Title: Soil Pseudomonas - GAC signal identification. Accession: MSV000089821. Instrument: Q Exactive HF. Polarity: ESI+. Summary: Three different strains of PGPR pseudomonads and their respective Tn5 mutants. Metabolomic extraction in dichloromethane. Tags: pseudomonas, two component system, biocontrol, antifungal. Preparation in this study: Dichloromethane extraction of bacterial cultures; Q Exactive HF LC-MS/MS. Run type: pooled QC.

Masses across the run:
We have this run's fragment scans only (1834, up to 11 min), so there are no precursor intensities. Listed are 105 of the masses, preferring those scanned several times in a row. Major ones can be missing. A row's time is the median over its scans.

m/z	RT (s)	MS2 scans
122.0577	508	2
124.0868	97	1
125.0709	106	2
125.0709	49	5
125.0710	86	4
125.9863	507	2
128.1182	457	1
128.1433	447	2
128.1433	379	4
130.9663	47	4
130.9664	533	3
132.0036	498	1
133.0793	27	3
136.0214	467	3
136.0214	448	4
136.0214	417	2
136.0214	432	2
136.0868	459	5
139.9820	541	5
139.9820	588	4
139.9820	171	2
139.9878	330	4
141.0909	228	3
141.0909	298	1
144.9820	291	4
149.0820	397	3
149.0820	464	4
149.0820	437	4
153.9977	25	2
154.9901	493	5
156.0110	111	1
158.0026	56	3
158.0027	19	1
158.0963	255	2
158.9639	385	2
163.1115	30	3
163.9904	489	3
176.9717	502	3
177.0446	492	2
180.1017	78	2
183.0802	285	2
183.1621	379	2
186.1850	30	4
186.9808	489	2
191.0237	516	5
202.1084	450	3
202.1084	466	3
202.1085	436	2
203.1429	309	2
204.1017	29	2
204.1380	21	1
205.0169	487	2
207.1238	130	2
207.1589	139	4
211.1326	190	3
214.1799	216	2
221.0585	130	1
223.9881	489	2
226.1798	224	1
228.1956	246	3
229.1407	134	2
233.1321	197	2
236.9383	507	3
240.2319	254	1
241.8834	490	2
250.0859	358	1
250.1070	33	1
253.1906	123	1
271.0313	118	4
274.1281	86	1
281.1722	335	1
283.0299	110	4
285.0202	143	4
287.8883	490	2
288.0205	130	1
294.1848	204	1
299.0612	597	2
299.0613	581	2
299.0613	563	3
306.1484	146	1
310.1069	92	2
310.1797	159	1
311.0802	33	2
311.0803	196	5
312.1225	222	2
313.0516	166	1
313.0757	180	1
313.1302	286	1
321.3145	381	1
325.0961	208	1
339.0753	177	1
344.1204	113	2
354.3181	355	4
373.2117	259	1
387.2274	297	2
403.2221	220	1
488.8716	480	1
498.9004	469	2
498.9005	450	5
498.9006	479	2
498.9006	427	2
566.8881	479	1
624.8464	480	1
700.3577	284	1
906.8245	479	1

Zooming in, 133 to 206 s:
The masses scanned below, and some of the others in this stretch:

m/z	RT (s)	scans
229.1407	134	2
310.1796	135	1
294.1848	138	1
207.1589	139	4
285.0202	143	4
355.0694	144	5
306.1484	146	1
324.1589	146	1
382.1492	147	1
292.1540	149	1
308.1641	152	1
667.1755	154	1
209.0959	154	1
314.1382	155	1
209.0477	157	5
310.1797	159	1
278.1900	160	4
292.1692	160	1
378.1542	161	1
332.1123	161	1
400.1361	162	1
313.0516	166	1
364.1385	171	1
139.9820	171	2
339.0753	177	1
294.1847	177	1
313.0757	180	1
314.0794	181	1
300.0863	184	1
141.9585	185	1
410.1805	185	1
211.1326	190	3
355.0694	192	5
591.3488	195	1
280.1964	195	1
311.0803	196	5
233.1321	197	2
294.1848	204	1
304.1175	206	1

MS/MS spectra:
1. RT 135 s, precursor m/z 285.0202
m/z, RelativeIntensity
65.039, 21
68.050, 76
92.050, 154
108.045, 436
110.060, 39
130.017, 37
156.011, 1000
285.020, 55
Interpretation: Peaks explained: 156.011 C6H6NO2S+, 130.017 C4H5ClN3+, 110.060 C6H8NO+, 108.045 C6H6NO+, 92.050 C6H6N+, 68.050 C4H6N+. Sulfachloropyridazine, C10H9ClN4O2S, [M+H]+, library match (level 2). SMILES Nc1ccc(S(=O)(=O)Nc2ccc(Cl)nn2)cc1 Stereochemistry is not determined. Class: Benzenoids / Benzene and substituted derivatives.

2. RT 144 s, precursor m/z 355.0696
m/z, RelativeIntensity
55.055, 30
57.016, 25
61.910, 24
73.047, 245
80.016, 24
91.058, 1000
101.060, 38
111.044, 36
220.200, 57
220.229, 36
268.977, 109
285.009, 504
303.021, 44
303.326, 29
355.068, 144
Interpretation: Likely siloxane background ion.

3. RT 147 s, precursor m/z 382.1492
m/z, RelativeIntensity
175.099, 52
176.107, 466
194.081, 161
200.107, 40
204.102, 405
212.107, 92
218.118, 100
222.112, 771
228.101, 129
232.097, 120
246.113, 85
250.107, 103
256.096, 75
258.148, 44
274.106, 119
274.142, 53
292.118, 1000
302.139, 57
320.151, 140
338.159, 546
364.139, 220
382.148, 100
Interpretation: Assigned product ions: 364.139 C18H22NO7+, 338.159 C17H24NO6+, 292.118 C15H18NO5+, 222.112 C12H16NO3+, 204.102 C12H14NO2+, 176.107 C11H14NO+. Likely formula C18H23NO8 ([M+H]+, ion C18H24NO8+).

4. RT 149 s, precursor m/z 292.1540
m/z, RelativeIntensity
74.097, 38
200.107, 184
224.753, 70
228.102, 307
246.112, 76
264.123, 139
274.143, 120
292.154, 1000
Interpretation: Assigned product ions: 228.102 C14H14NO2+, 200.107 C13H14NO+. Likely formula C16H21NO4 ([M+H]+, ion C16H22NO4+).

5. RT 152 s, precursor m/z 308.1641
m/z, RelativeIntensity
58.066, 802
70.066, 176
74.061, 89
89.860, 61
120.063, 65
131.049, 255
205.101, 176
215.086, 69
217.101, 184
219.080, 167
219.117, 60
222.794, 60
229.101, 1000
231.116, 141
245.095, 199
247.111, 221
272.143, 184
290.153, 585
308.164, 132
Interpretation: Likely formula C20H21NO2 ([M+H]+, ion C20H22NO2+).

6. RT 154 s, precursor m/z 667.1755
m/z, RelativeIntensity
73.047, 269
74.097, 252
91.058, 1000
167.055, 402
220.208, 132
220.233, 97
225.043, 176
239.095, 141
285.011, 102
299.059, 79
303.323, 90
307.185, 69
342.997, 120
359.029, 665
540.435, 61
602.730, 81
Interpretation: Likely siloxane background ion.

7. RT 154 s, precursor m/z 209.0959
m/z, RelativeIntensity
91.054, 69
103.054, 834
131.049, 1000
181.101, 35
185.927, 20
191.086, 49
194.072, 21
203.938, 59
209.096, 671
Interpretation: Likely formula C15H12O ([M+H]+, ion C15H13O+).
Possible structures for C15H12O [M+H]+ (probability): 0.09 Chalcone, O=C(C=Cc1ccccc1)c1ccccc1 | 0.08 3,3-diphenylprop-1-en-1-one, O=C=CC(c1ccccc1)c1ccccc1 | 0.83 none of these

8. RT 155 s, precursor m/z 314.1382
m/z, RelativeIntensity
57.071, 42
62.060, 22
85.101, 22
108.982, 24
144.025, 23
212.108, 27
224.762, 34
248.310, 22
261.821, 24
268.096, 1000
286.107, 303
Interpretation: Losses from the precursor: C2H4 to 286.107, C2H6O to 268.096. Likely Coumarin 314, CCOC(=O)c1cc2cc3c4c(c2oc1=O)CCCN4CCC3 (C18H19NO4, [M+H]+). Likely class: Coumarins and derivatives.
Possible structures for C18H19NO4 [M+H]+ (probability): 0.88 Coumarin 314, CCOC(=O)c1cc2cc3c4c(c2oc1=O)CCCN4CCC3 | 0.12 none of these

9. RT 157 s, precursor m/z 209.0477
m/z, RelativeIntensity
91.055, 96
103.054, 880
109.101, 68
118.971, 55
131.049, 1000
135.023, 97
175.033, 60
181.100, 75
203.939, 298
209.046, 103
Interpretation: By mass alone: 103.054 C8H7+, 91.055 C7H7+. Ranked ion formulas (unconfirmed): C10H10ClN2O+ 0.31. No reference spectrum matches.

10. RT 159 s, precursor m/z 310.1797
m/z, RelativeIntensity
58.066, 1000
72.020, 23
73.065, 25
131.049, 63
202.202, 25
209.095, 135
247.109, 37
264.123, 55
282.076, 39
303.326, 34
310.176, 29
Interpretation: Composition C20H24NO2+; not identified further.

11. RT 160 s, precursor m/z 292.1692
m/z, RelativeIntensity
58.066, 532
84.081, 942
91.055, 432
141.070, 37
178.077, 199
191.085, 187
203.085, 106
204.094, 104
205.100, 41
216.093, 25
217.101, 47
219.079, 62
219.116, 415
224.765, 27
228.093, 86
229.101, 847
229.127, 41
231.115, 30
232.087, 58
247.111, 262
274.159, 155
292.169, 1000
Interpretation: Fragment formulas: 229.101 C18H13+, 84.081 C5H10N+, 58.066 C3H8N+. Likely formula C20H21NO ([M+H]+, ion C20H22NO+). Likely class: Dibenzocycloheptenes.
Possible structures for C20H21NO [M+H]+ (probability): 0.24 CN(C)CCC=C1c2ccccc2C2OC2c2ccccc21 | 0.14 CN(C)CCC=C1c2ccccc2CC(=O)c2ccccc21 (in silico) | 0.62 none of these

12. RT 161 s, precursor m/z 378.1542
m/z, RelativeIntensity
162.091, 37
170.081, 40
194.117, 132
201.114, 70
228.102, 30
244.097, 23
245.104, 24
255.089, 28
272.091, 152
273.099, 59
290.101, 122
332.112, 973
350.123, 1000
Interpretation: Losses from the precursor: C2H4 to 350.123, C2H6O to 332.112. Fragment formulas: 350.123 C17H20NO7+, 332.112 C17H18NO6+. Tentative composition C19H24NO7+.

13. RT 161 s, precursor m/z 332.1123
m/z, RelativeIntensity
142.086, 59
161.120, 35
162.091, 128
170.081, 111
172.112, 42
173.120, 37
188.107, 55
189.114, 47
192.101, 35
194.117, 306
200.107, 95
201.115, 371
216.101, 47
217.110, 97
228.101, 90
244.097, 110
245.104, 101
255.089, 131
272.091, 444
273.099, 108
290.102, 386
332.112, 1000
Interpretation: Tentative composition C17H18NO6+.

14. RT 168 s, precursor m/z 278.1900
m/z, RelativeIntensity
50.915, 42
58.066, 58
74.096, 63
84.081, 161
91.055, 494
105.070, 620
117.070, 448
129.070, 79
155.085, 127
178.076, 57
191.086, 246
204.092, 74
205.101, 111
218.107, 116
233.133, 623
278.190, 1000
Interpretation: Composition C20H24N+; not identified further. Likely class: Dibenzocycloheptenes.

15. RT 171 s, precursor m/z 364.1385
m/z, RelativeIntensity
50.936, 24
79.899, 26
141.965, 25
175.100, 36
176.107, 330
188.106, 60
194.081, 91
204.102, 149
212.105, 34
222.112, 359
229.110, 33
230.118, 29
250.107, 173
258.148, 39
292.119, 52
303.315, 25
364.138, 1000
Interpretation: Assigned ions: 250.107 C13H16NO4+, 222.112 C12H16NO3+, 204.102 C12H14NO2+, 194.081 C10H12NO3+, 188.106 C12H14NO+, 176.107 C11H14NO+. Composition C18H22NO7+; not identified further.

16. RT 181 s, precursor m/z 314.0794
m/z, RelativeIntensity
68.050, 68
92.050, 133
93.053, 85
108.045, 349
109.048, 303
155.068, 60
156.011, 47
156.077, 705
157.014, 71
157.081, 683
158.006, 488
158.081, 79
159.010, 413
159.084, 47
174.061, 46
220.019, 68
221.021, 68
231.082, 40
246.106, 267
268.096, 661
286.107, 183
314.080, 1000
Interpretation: By mass alone: 156.077 C6H10N3O2+, 108.045 C6H6NO+, 92.050 C6H6N+, 68.050 C4H6N+. No confident formula. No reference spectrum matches.

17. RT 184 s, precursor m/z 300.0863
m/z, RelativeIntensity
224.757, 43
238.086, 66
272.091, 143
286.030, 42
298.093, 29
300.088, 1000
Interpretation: Tentative composition C16H14NO5+.

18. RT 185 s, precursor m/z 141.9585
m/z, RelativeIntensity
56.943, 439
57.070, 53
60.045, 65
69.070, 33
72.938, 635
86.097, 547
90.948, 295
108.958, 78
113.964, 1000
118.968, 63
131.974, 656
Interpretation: Likely inorganic or metal-containing ion.

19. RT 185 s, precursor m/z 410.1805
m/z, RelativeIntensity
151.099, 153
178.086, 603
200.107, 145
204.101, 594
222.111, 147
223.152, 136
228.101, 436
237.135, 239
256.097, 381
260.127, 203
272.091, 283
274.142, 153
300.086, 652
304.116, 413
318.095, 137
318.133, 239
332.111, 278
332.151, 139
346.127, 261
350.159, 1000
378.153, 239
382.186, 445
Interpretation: Losses from the precursor: CO to 382.186. Fragments: 382.186 C19H28NO7+, 318.133 C17H20NO5+, 228.101 C14H14NO2+, 178.086 C10H12NO2+. Likely formula C20H27NO8 ([M+H]+, ion C20H28NO8+).

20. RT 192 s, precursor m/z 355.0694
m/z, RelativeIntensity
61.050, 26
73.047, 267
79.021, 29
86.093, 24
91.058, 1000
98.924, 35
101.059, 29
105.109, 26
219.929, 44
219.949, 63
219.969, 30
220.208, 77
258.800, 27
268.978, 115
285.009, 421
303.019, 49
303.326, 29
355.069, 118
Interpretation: Likely siloxane background ion.

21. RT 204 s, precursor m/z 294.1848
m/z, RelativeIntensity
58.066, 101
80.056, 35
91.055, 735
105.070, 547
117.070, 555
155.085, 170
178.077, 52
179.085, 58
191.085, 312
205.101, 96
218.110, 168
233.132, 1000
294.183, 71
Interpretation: Likely Amitriptylinoxide, C[N+](C)([O-])CCC=C1c2ccccc2CCc2ccccc21 (C20H23NO, [M+H]+). Likely class: Dibenzocycloheptenes.
Possible structures for C20H23NO [M+H]+ (probability): 0.82 Amitriptylinoxide, C[N+](C)([O-])CCC=C1c2ccccc2CCc2ccccc21 | 0.18 none of these

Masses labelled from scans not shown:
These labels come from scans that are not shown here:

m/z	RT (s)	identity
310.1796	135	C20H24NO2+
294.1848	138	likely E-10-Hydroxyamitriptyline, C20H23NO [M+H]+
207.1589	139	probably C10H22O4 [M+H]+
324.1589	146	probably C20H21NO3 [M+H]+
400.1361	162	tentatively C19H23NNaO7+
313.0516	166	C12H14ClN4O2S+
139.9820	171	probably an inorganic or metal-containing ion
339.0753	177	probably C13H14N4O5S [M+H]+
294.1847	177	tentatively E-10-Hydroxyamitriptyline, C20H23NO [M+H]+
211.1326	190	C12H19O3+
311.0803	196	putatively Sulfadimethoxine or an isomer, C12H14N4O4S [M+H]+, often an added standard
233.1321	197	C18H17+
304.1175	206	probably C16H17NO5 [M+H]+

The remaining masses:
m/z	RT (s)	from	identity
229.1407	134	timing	probably [M+Na]+ of the molecule that gives 207.1589 (C10H22O4)
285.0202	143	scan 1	putatively Sulfachloropyridazine, C10H9ClN4O2S [M+H]+, often an added standard
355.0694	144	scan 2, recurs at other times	probably a siloxane background ion (perhaps background, or a peak's tail)
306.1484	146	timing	probably [M+H-H2O]+ of the molecule that gives 324.1589 (C20H21NO3)
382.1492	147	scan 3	probably C18H23NO8 [M+H]+
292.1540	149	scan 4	probably C16H21NO4 [M+H]+
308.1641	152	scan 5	probably C20H21NO2 [M+H]+
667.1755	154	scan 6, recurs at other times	probably a siloxane background ion (perhaps background, or a peak's tail)
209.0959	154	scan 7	probably C15H12O [M+H]+
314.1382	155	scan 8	likely Coumarin 314, C18H19NO4 [M+H]+, usually a lab contaminant
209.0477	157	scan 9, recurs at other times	unlabelled (perhaps background, or a peak's tail)
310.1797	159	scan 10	C20H24NO2+
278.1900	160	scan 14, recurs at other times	C20H24N+ (perhaps background, or a peak's tail)
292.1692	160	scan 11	probably C20H21NO [M+H]+
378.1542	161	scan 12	tentatively C19H24NO7+
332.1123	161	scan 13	tentatively C17H18NO6+
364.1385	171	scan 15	C18H22NO7+
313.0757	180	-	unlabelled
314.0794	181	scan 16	unlabelled
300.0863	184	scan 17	tentatively C16H14NO5+
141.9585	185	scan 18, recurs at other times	probably an inorganic or metal-containing ion (perhaps background, or a peak's tail)
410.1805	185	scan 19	probably C20H27NO8 [M+H]+
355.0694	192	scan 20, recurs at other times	probably a siloxane background ion (perhaps background, or a peak's tail)
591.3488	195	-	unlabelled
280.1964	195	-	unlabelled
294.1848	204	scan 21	likely Amitriptylinoxide, C20H23NO [M+H]+

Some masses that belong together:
- At 139 s, 2 masses probably come from one molecule, C10H22O4: 207.1589 [M+H]+ and 229.1407 [M+Na]+.
- At 146 s, 2 masses probably come from one molecule, C20H21NO3: 324.1589 [M+H]+ and 306.1484 [M+H-H2O]+.